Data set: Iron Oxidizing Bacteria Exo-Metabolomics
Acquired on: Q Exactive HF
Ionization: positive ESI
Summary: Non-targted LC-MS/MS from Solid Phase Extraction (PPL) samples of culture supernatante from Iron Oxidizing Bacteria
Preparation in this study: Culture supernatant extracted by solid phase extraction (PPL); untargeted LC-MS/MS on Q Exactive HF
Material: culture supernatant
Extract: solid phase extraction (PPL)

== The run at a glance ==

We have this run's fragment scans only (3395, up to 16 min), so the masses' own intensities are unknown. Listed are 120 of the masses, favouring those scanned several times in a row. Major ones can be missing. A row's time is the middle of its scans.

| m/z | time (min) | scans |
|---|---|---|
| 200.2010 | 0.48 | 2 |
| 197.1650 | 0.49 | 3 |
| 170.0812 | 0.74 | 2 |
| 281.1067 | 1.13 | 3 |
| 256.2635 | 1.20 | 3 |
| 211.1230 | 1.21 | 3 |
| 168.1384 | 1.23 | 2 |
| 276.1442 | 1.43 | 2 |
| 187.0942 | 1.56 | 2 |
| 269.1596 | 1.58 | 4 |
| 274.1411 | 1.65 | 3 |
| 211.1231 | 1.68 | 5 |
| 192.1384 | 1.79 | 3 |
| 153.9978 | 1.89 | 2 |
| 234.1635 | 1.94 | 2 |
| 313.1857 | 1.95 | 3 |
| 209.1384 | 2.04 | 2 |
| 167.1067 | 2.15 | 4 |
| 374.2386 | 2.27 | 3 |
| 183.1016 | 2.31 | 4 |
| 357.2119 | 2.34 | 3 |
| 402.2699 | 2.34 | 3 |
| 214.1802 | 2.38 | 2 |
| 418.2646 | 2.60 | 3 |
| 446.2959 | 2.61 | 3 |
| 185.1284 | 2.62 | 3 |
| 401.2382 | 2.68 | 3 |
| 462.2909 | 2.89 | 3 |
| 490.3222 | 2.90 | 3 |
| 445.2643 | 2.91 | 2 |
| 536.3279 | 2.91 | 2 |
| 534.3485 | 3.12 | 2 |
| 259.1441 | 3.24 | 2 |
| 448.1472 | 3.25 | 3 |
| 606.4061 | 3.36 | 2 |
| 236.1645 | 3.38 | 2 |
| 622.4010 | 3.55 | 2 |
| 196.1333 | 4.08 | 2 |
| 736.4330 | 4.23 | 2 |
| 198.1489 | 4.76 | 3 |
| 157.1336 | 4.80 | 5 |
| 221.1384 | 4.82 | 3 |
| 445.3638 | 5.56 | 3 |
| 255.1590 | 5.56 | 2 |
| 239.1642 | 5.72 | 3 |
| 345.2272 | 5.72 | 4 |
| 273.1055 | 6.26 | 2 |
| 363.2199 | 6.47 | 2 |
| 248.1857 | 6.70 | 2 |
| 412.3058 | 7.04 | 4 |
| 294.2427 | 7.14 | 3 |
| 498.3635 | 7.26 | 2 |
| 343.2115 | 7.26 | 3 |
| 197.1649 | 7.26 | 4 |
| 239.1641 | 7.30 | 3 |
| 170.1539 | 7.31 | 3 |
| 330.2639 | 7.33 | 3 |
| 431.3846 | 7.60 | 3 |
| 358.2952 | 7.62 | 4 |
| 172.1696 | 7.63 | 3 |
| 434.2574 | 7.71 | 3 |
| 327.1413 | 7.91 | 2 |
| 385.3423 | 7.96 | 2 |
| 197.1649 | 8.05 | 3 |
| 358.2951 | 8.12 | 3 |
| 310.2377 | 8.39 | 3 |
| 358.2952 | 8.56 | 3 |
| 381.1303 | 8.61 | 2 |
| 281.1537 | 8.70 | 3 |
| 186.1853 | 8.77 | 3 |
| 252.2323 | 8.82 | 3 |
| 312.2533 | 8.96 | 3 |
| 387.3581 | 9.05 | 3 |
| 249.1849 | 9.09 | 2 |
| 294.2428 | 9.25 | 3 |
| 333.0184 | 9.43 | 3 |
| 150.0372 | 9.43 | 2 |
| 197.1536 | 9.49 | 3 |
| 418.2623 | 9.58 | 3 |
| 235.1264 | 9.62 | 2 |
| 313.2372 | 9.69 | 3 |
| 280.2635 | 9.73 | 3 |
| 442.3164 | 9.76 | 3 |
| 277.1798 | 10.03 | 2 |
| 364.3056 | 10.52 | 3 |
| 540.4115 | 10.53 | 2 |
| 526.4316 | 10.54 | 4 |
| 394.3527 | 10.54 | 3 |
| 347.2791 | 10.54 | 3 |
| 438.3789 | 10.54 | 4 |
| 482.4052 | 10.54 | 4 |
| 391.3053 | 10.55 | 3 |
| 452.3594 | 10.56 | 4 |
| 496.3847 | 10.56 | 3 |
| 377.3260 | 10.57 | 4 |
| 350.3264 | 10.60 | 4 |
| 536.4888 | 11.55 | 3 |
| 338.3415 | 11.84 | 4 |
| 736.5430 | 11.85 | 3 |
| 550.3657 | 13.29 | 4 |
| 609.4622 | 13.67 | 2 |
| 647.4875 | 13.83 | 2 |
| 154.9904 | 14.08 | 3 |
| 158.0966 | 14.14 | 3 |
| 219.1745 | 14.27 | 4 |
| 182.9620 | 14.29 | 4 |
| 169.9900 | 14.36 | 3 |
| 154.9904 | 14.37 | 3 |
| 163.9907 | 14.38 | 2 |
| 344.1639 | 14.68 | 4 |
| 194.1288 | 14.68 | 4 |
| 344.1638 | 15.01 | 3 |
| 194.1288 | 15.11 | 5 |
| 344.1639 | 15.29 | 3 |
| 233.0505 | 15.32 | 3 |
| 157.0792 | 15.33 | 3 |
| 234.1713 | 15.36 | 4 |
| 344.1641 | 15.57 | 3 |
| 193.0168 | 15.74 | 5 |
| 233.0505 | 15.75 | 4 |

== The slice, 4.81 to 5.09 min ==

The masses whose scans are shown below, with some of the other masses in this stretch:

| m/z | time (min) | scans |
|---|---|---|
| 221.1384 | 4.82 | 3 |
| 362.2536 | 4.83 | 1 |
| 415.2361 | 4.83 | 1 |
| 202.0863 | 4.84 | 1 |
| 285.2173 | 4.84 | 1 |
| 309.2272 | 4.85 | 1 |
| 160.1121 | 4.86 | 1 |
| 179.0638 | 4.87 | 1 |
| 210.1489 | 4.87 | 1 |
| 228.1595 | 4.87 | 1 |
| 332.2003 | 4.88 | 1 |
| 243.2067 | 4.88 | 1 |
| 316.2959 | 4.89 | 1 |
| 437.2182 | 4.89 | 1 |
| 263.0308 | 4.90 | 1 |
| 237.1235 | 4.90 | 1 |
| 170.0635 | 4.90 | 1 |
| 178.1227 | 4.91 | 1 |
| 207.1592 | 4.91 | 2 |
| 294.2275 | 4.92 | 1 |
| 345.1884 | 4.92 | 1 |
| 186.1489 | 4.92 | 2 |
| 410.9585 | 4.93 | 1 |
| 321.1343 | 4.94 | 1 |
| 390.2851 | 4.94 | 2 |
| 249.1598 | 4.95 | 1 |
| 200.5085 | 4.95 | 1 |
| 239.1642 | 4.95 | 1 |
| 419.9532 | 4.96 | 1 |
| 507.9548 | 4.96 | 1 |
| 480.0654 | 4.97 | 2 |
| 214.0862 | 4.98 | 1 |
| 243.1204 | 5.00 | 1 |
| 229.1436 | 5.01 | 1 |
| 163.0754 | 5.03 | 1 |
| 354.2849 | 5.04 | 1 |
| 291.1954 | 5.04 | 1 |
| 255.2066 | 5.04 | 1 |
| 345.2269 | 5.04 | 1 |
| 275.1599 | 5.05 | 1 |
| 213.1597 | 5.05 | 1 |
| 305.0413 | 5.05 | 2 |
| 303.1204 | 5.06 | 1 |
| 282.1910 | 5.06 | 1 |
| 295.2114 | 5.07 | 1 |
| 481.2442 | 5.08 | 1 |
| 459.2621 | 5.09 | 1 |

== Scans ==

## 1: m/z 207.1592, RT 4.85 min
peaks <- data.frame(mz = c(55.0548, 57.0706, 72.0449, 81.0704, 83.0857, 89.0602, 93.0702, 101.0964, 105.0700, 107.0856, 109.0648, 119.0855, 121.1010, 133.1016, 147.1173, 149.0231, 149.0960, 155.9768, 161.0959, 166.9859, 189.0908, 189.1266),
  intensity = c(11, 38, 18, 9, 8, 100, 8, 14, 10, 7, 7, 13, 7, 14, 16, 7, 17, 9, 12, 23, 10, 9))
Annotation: Likely formula C10H22O4 ([M+H]+, ion C10H23O4+).
Candidates for C10H22O4 [M+H]+, with the chance of each: Triethylene glycol monobutyl ether, CCCCOCCOCCOCCO (24%); other (76%)
Assigned peaks: m/z 55.0548 C4H7+; m/z 57.0706 C4H9+; m/z 81.0704 C6H9+; m/z 83.0857 C6H11+; m/z 89.0602 C4H9O2+; m/z 93.0702 C7H9+; m/z 101.0964 C6H13O+; m/z 105.0700 C8H9+; m/z 107.0856 C8H11+; m/z 109.0648 C7H9O+; m/z 119.0855 C9H11+; m/z 121.1010 C9H13+

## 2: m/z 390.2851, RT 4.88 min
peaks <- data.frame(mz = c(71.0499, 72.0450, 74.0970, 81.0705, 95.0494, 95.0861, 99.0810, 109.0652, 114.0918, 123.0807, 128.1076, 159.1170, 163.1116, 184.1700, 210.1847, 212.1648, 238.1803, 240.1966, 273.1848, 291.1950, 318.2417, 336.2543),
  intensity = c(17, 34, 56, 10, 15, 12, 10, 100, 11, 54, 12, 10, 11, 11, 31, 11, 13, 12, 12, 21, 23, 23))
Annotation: Likely formula C20H39NO6 ([M+H]+, ion C20H40NO6+).
Assigned peaks: m/z 71.0499 C4H7O+; m/z 72.0450 C3H6NO+; m/z 74.0970 C4H12N+; m/z 81.0705 C6H9+; m/z 95.0494 C6H7O+; m/z 95.0861 C7H11+; m/z 99.0810 C6H11O+; m/z 109.0652 C7H9O+; m/z 114.0918 C6H12NO+; m/z 123.0807 C8H11O+; m/z 128.1076 C7H14NO+; m/z 159.1170 C12H15+; m/z 163.1116 C11H15O+; m/z 184.1700 C11H22NO+; m/z 212.1648 C12H22NO2+; m/z 240.1966 C14H26NO2+; m/z 273.1848 C18H25O2+; m/z 336.2543 C20H34NO3+ (3 H2O lost)

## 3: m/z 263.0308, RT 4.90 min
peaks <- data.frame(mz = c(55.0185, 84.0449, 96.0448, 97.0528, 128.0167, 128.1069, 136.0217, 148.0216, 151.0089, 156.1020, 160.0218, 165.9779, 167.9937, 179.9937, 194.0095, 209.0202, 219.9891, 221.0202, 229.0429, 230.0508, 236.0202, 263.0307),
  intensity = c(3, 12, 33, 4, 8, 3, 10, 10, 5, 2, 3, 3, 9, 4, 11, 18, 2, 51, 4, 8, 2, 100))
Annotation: Likely formula C12H10N2OS2 ([M+H]+, ion C12H11N2OS2+). Likely class: Benzothiazoles.
Assigned peaks: m/z 55.0185 C3H3O+; m/z 84.0449 C4H6NO+; m/z 96.0448 C5H6NO+; m/z 128.0167 C5H6NOS+; m/z 136.0217 C7H6NS+; m/z 148.0216 C8H6NS+; m/z 151.0089 C7H5NOS+•; m/z 160.0218 C9H6NS+; m/z 165.9779 C7H4NS2+ (C5H7NO lost); m/z 167.9937 C7H6NS2+ (C5H5NO lost); m/z 179.9937 C8H6NS2+ (C4H5NO lost); m/z 194.0095 C9H8NS2+ (C3H3NO lost); m/z 209.0202 C9H9N2S2+ (C3H2O lost); m/z 219.9891 C10H6NOS2+ (C2H5N lost); m/z 221.0202 C10H9N2S2+ (C2H2O lost); m/z 229.0429 C12H9N2OS+ (H2S lost); m/z 230.0508 C12H10N2OS+•; m/z 236.0202 C11H10NOS2+ (HCN lost); m/z 263.0307 C12H11N2OS2+ (precursor)

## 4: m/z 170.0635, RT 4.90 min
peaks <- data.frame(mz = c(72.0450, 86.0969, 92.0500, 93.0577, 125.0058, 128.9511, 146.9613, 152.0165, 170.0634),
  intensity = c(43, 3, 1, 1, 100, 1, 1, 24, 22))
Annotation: Likely formula C8H11NOS ([M+H]+, ion C8H12NOS+). Likely class: Thiophenes.
Candidates for C8H11NOS [M+H]+, with the chance of each: N,N,5-trimethylthiophene-2-carboxamide, Cc1ccc(C(=O)N(C)C)s1 (6%); N,N,4-trimethylthiophene-2-carboxamide, Cc1csc(C(=O)N(C)C)c1 (4%); other (90%)
Assigned peaks: m/z 72.0450 C3H6NO+ (C5H6S lost); m/z 125.0058 C6H5OS+ (C2H7N lost); m/z 170.0634 C8H12NOS+ (precursor)

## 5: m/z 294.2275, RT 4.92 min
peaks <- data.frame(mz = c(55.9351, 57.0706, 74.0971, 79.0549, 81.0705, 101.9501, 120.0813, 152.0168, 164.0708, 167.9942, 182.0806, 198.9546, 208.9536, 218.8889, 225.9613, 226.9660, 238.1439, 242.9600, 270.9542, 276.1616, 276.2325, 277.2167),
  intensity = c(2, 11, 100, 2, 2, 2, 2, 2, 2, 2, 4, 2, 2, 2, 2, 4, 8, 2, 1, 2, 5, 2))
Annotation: Ion formula probably C14H32NO5+. This ion alone may not settle the call.
Assigned peaks: m/z 57.0706 C4H9+; m/z 74.0971 C4H12N+

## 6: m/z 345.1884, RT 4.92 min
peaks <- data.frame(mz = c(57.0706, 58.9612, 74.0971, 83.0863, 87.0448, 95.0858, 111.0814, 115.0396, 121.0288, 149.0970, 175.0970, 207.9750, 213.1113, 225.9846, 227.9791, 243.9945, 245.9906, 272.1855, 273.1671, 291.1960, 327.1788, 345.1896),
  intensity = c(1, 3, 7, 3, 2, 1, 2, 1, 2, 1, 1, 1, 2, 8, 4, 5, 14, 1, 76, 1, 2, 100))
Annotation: Likely formula C15H30O7 ([M+Na]+, ion C15H30NaO7+). This ion alone may not settle the call.
Assigned peaks: m/z 273.1671 C12H26NaO5+ (C3H4O2 lost); m/z 345.1896 C15H30NaO7+ (precursor)

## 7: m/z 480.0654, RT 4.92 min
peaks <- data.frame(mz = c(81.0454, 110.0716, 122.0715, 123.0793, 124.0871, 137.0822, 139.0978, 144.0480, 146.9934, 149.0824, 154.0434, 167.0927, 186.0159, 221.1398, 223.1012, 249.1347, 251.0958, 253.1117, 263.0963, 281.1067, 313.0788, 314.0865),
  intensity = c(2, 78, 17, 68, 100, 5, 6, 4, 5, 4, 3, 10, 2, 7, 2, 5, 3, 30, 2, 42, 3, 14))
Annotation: Ranked ion formulas (unconfirmed): C12H21N5NaO10P2+ 0.11. By mass alone: 167.0927 C7H11N4O+, 139.0978 C6H11N4+, 124.0871 C6H10N3+, 122.0715 C6H8N3+, 110.0716 C5H8N3+. Commonly read as 110.0716 (histidine immonium), though other structures fit.

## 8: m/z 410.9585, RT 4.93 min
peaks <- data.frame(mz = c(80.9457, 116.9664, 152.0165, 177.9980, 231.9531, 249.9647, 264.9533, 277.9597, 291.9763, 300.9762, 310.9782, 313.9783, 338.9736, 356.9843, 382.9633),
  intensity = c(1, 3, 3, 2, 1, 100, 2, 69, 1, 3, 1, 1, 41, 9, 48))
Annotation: Likely inorganic or metal-containing ion.

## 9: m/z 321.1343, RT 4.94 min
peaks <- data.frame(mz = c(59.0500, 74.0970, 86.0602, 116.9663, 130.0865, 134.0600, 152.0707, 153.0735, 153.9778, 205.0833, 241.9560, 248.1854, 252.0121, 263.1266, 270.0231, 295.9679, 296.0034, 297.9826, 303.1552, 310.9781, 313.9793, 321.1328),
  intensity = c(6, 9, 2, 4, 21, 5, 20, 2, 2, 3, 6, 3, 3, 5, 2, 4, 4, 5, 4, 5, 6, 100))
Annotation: By mass alone: 152.0707 C8H10NO2+, 134.0600 C8H8NO+, 130.0865 C6H12NO2+, 86.0602 C4H8NO+, 74.0970 C4H12N+.

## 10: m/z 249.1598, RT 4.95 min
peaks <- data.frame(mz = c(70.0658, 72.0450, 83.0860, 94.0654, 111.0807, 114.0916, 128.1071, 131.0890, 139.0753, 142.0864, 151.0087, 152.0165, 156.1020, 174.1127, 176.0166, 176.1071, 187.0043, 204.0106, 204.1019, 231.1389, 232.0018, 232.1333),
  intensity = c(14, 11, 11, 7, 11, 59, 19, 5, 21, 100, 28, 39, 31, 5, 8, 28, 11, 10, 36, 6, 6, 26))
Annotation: The ion is C14H21N2O2+.
Assigned peaks: m/z 70.0658 C4H8N+; m/z 72.0450 C3H6NO+; m/z 83.0860 C6H11+; m/z 94.0654 C6H8N+; m/z 111.0807 C7H11O+; m/z 114.0916 C6H12NO+; m/z 128.1071 C7H14NO+; m/z 139.0753 C8H11O2+; m/z 142.0864 C7H12NO2+; m/z 156.1020 C8H14NO2+ (C6H7N lost); m/z 176.1071 C11H14NO+ (C3H7NO lost); m/z 204.1019 C12H14NO2+ (C2H7N lost); m/z 232.1333 C14H18NO2+ (NH3 lost)

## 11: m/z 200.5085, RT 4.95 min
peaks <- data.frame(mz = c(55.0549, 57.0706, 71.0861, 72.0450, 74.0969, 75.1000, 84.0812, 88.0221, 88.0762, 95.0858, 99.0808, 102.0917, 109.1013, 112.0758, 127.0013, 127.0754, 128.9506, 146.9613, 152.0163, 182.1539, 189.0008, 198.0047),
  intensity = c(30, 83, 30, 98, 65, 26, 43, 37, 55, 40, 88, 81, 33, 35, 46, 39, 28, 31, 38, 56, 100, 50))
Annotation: No annotation.

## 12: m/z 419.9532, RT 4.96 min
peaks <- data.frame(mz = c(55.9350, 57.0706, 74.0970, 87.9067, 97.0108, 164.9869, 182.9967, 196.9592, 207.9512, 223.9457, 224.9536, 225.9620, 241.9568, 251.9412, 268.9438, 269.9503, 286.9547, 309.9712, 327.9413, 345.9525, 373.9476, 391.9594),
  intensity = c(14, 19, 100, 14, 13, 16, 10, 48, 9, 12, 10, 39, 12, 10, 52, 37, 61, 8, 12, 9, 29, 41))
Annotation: Likely inorganic or metal-containing ion.

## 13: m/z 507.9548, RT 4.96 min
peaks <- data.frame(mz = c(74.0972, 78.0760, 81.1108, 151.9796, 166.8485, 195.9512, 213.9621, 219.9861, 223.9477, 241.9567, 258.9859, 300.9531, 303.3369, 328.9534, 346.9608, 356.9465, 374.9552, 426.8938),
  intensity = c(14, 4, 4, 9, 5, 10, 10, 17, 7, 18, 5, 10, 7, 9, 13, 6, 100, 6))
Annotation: Likely inorganic or metal-containing ion.

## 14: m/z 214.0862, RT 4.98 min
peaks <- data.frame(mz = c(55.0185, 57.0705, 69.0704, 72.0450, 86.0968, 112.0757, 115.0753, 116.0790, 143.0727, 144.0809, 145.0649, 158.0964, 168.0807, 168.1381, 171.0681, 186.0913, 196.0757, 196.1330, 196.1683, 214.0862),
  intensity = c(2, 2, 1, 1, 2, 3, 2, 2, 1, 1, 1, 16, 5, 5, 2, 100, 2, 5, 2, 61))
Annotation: The ion is C13H12NO2+.
Assigned peaks: m/z 158.0964 C11H12N+ (C2O2 lost); m/z 168.0807 C12H10N+ (CH2O2 lost); m/z 186.0913 C12H12NO+ (CO lost); m/z 214.0862 C13H12NO2+ (precursor)

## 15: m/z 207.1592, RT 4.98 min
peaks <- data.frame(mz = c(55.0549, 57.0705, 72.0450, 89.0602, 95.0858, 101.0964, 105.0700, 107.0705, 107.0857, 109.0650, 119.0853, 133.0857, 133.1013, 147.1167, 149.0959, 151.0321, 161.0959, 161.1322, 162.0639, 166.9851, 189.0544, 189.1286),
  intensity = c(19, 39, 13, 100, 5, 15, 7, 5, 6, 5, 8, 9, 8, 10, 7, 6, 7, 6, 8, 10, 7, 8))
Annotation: [M+H]+ of C10H22O4; a weak lead is Triethylene glycol monobutyl ether, CCCCOCCOCCOCCO or something close to it. Likely class: Organooxygen compounds. A better scan would help confirm this.
Candidates for C10H22O4 [M+H]+, with the chance of each: Triethylene glycol monobutyl ether, CCCCOCCOCCOCCO (33%); other (67%)
Assigned peaks: m/z 55.0549 C4H7+; m/z 57.0705 C4H9+; m/z 89.0602 C4H9O2+; m/z 95.0858 C7H11+; m/z 101.0964 C6H13O+; m/z 105.0700 C8H9+; m/z 107.0705 C4H11O3+; m/z 107.0857 C8H11+; m/z 109.0650 C7H9O+; m/z 119.0853 C9H11+; m/z 133.0857 C6H13O3+ (C4H10O lost)

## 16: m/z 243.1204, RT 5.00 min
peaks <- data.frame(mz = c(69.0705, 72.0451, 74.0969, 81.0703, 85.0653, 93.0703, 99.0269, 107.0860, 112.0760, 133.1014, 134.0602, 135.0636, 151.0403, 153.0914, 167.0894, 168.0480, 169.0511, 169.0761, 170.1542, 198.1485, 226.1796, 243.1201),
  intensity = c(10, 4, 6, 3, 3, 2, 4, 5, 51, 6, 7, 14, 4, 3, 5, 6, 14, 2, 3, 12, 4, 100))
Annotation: Ion formula probably C10H20NaO5+. This ion alone may not settle the call.

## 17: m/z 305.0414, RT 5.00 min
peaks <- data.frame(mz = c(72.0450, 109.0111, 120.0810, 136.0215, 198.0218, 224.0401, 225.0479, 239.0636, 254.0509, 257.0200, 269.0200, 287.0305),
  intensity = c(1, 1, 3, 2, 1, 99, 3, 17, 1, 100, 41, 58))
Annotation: Likely formula C14H12N2O2S2 ([M+H]+, ion C14H13N2O2S2+).
Candidates for C14H12N2O2S2 [M+H]+, with the chance of each: [7-(hydroxymethylsulfanyl)phenazin-2-yl]sulfanylmethanol, OCSc1ccc2nc3cc(SCO)ccc3nc2c1 (24%); other (76%)
Assigned peaks: m/z 224.0401 C13H8N2S+•; m/z 239.0636 C14H11N2S+ (H2O2S lost); m/z 257.0200 C13H9N2S2+ (CH4O2 lost); m/z 269.0200 C14H9N2S2+ (2 H2O lost)

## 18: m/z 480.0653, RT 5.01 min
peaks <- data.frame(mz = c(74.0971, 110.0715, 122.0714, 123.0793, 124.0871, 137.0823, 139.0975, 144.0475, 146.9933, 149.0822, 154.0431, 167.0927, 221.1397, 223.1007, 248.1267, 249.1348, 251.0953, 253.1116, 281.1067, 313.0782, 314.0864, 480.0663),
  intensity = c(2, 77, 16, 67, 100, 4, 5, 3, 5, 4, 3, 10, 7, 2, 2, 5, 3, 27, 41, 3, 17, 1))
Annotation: By mass alone: 167.0927 C7H11N4O+, 124.0871 C6H10N3+, 122.0714 C6H8N3+, 110.0715 C5H8N3+. Commonly read as 110.0715 (histidine immonium), though other structures fit.

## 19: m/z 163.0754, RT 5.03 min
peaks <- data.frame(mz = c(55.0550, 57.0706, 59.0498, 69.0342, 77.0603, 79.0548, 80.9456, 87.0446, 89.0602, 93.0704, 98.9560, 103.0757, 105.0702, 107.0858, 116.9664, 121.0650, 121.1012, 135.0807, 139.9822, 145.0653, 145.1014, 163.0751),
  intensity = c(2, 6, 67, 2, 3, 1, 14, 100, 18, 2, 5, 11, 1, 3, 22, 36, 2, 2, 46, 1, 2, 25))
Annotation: The ion is C10H11O2+.
Assigned peaks: m/z 59.0498 C3H7O+; m/z 87.0446 C4H7O2+ (C6H4 lost); m/z 121.0650 C8H9O+ (C2H2O lost); m/z 163.0751 C10H11O2+ (precursor)

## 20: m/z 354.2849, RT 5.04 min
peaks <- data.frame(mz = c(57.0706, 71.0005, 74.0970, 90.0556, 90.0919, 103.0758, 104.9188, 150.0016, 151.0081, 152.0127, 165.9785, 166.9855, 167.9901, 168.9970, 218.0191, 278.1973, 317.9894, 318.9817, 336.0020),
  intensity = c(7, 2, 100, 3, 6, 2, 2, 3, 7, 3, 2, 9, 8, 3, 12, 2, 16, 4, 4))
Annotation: By mass alone: 90.0919 C4H12NO+, 74.0970 C4H12N+.

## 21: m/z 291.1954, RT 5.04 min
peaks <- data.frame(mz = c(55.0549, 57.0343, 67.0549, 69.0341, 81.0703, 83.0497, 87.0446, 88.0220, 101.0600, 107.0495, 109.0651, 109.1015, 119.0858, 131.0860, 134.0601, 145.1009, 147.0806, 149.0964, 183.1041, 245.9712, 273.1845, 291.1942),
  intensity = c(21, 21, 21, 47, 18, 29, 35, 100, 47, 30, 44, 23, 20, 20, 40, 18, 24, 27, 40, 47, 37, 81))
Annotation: Neutral losses: H2O to 273.1845. By mass alone: 149.0964 C10H13O+, 147.0806 C10H11O+, 131.0860 C10H11+, 119.0858 C9H11+, 109.1015 C8H13+, 109.0651 C7H9O+, 107.0495 C7H7O+, 101.0600 C5H9O2+, 87.0446 C4H7O2+, 83.0497 C5H7O+, 81.0703 C6H9+, 69.0341 C4H5O+, 67.0549 C5H7+.

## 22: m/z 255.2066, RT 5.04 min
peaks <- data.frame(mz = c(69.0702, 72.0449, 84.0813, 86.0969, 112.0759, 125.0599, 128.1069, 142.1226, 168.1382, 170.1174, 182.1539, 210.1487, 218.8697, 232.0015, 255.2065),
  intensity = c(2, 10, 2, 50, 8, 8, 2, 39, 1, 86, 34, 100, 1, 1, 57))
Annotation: The ion is C14H27N2O2+.
Assigned peaks: m/z 72.0449 C3H6NO+; m/z 86.0969 C5H12N+; m/z 112.0759 C6H10NO+; m/z 125.0599 C7H9O2+; m/z 142.1226 C8H16NO+; m/z 170.1174 C9H16NO2+ (C5H11N lost); m/z 182.1539 C11H20NO+ (C3H7NO lost); m/z 210.1487 C12H20NO2+ (C2H7N lost); m/z 255.2065 C14H27N2O2+ (precursor)

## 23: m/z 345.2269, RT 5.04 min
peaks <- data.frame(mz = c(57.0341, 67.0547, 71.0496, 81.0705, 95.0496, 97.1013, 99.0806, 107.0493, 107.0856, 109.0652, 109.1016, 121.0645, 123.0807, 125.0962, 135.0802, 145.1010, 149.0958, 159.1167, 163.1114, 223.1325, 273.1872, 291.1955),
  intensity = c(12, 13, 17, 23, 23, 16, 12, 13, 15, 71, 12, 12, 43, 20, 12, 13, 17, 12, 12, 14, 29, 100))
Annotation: Likely formula C18H32O6 ([M+H]+, ion C18H33O6+).
Candidates for C18H32O6 [M+H]+, with the chance of each: delta14-10-PhytoF, CCC(O)C=CC1OC(C(O)CCCCCCCC(=O)O)CC1O (7%); FA 18:2+4O, CCC(O)C1CC(O)C(C=CC(O)CCCCCCCC(=O)O)O1 (6%); delta10-13-PhytoF, CCC1OC(C(O)C=CC(O)CCCCCCCC(=O)O)CC1O (4%); delta14-9-PhytoF, CCC(O)C=CC(O)C1CC(O)C(CCCCCCCC(=O)O)O1 (4%); other (79%)
Assigned peaks: m/z 57.0341 C3H5O+; m/z 67.0547 C5H7+; m/z 71.0496 C4H7O+; m/z 81.0705 C6H9+; m/z 95.0496 C6H7O+; m/z 97.1013 C7H13+; m/z 99.0806 C6H11O+; m/z 107.0493 C7H7O+; m/z 107.0856 C8H11+; m/z 109.0652 C7H9O+; m/z 109.1016 C8H13+; m/z 121.0645 C8H9O+; m/z 123.0807 C8H11O+; m/z 125.0962 C8H13O+; m/z 135.0802 C9H11O+; m/z 145.1010 C11H13+; m/z 149.0958 C10H13O+; m/z 159.1167 C12H15+; m/z 163.1114 C11H15O+; m/z 291.1955 C18H27O3+ (3 H2O lost)

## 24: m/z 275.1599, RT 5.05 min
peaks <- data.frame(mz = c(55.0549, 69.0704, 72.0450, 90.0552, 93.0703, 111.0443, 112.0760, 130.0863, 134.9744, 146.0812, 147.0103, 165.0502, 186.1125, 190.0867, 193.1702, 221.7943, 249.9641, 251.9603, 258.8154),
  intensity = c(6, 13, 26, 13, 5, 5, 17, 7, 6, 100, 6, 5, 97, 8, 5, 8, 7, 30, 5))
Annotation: By mass alone: 146.0812 C6H12NO3+, 130.0863 C6H12NO2+, 112.0760 C6H10NO+, 111.0443 C6H7O2+, 93.0703 C7H9+, 90.0552 C3H8NO2+, 72.0450 C3H6NO+, 69.0704 C5H9+.

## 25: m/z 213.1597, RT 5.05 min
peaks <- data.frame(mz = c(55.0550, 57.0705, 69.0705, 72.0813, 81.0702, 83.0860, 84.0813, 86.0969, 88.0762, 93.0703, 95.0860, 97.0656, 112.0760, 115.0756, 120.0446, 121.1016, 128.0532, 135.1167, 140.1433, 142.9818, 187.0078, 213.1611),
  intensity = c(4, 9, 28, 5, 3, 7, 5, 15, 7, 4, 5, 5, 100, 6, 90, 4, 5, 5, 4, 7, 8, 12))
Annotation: Likely formula C11H20N2O2 ([M+H]+, ion C11H21N2O2+).
Assigned peaks: m/z 57.0705 C4H9+; m/z 69.0705 C5H9+; m/z 72.0813 C4H10N+; m/z 83.0860 C6H11+; m/z 84.0813 C5H10N+; m/z 86.0969 C5H12N+; m/z 88.0762 C4H10NO+; m/z 93.0703 C7H9+; m/z 95.0860 C7H11+; m/z 97.0656 C6H9O+; m/z 112.0760 C6H10NO+; m/z 115.0756 C6H11O2+ (C5H10N2 lost); m/z 135.1167 C10H15+ (CH6N2O2 lost); m/z 213.1611 C11H21N2O2+ (precursor)

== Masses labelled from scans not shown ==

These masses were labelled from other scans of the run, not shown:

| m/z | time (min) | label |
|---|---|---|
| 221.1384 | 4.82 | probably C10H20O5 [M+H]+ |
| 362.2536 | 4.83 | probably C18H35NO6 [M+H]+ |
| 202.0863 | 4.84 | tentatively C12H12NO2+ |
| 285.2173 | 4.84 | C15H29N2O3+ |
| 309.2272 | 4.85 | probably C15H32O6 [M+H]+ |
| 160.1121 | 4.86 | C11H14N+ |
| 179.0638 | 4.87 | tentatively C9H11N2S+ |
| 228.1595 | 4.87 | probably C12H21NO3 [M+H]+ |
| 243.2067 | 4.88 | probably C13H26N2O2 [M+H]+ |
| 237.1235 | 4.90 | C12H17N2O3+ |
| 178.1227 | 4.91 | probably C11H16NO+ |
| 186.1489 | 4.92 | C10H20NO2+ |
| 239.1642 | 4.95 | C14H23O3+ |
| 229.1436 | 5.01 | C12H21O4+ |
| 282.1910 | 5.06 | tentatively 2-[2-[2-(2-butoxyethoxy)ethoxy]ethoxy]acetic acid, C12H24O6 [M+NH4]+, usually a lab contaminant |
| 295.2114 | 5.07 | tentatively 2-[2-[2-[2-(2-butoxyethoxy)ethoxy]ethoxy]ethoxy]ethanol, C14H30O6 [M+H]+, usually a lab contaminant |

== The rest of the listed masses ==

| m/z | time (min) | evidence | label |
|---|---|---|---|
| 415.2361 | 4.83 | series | likely an ethoxylated polymer, one of a series with steps of C2H4O |
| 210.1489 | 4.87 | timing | probably [M+H-H2O]+ of the molecule that gives 228.1595 (C12H21NO3) |
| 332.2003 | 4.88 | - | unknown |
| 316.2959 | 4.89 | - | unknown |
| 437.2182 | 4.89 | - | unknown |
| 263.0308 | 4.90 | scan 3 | probably C12H10N2OS2 [M+H]+ |
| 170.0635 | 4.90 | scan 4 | probably C8H11NOS [M+H]+ |
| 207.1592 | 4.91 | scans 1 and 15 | tentatively Triethylene glycol monobutyl ether or an isomer, C10H22O4 [M+H]+, usually a lab contaminant |
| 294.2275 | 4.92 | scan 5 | tentatively C14H32NO5+ |
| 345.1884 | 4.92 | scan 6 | probably C15H30O7 [M+Na]+ |
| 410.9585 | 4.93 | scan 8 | probably an inorganic or metal-containing ion |
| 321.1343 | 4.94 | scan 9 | unknown |
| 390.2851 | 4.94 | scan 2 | probably C20H39NO6 [M+H]+ |
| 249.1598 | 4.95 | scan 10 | C14H21N2O2+ |
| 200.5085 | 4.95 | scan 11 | unknown |
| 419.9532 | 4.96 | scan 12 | probably an inorganic or metal-containing ion |
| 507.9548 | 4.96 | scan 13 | probably an inorganic or metal-containing ion |
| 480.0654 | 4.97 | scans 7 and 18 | unknown |
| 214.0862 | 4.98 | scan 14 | C13H12NO2+ |
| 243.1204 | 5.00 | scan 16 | tentatively C10H20NaO5+ |
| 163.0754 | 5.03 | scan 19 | C10H11O2+ |
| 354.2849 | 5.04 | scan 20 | unknown |
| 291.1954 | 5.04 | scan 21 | unknown |
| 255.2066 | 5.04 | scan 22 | C14H27N2O2+ |
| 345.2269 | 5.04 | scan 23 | probably C18H32O6 [M+H]+ |
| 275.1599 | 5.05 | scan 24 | unknown |
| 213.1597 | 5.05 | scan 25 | probably C11H20N2O2 [M+H]+ |
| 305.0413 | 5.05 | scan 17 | probably C14H12N2O2S2 [M+H]+ |
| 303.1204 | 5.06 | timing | probably [M+K]+ of the molecule that gives 282.1910 (C12H24O6), usually a lab contaminant |
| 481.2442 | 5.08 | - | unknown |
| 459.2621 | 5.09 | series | likely an ethoxylated polymer, one of a series with steps of C2H4O |

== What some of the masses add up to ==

- At 4.87 min, 2 masses probably come from one molecule, C12H21NO3: 228.1595 [M+H]+ and 210.1489 [M+H-H2O]+.
- At 5.06 min, 2 masses probably come from one molecule, tentatively 2-[2-[2-(2-butoxyethoxy)ethoxy]ethoxy]acetic acid (C12H24O6), usually a lab contaminant: 282.1910 [M+NH4]+ and 303.1204 [M+K]+.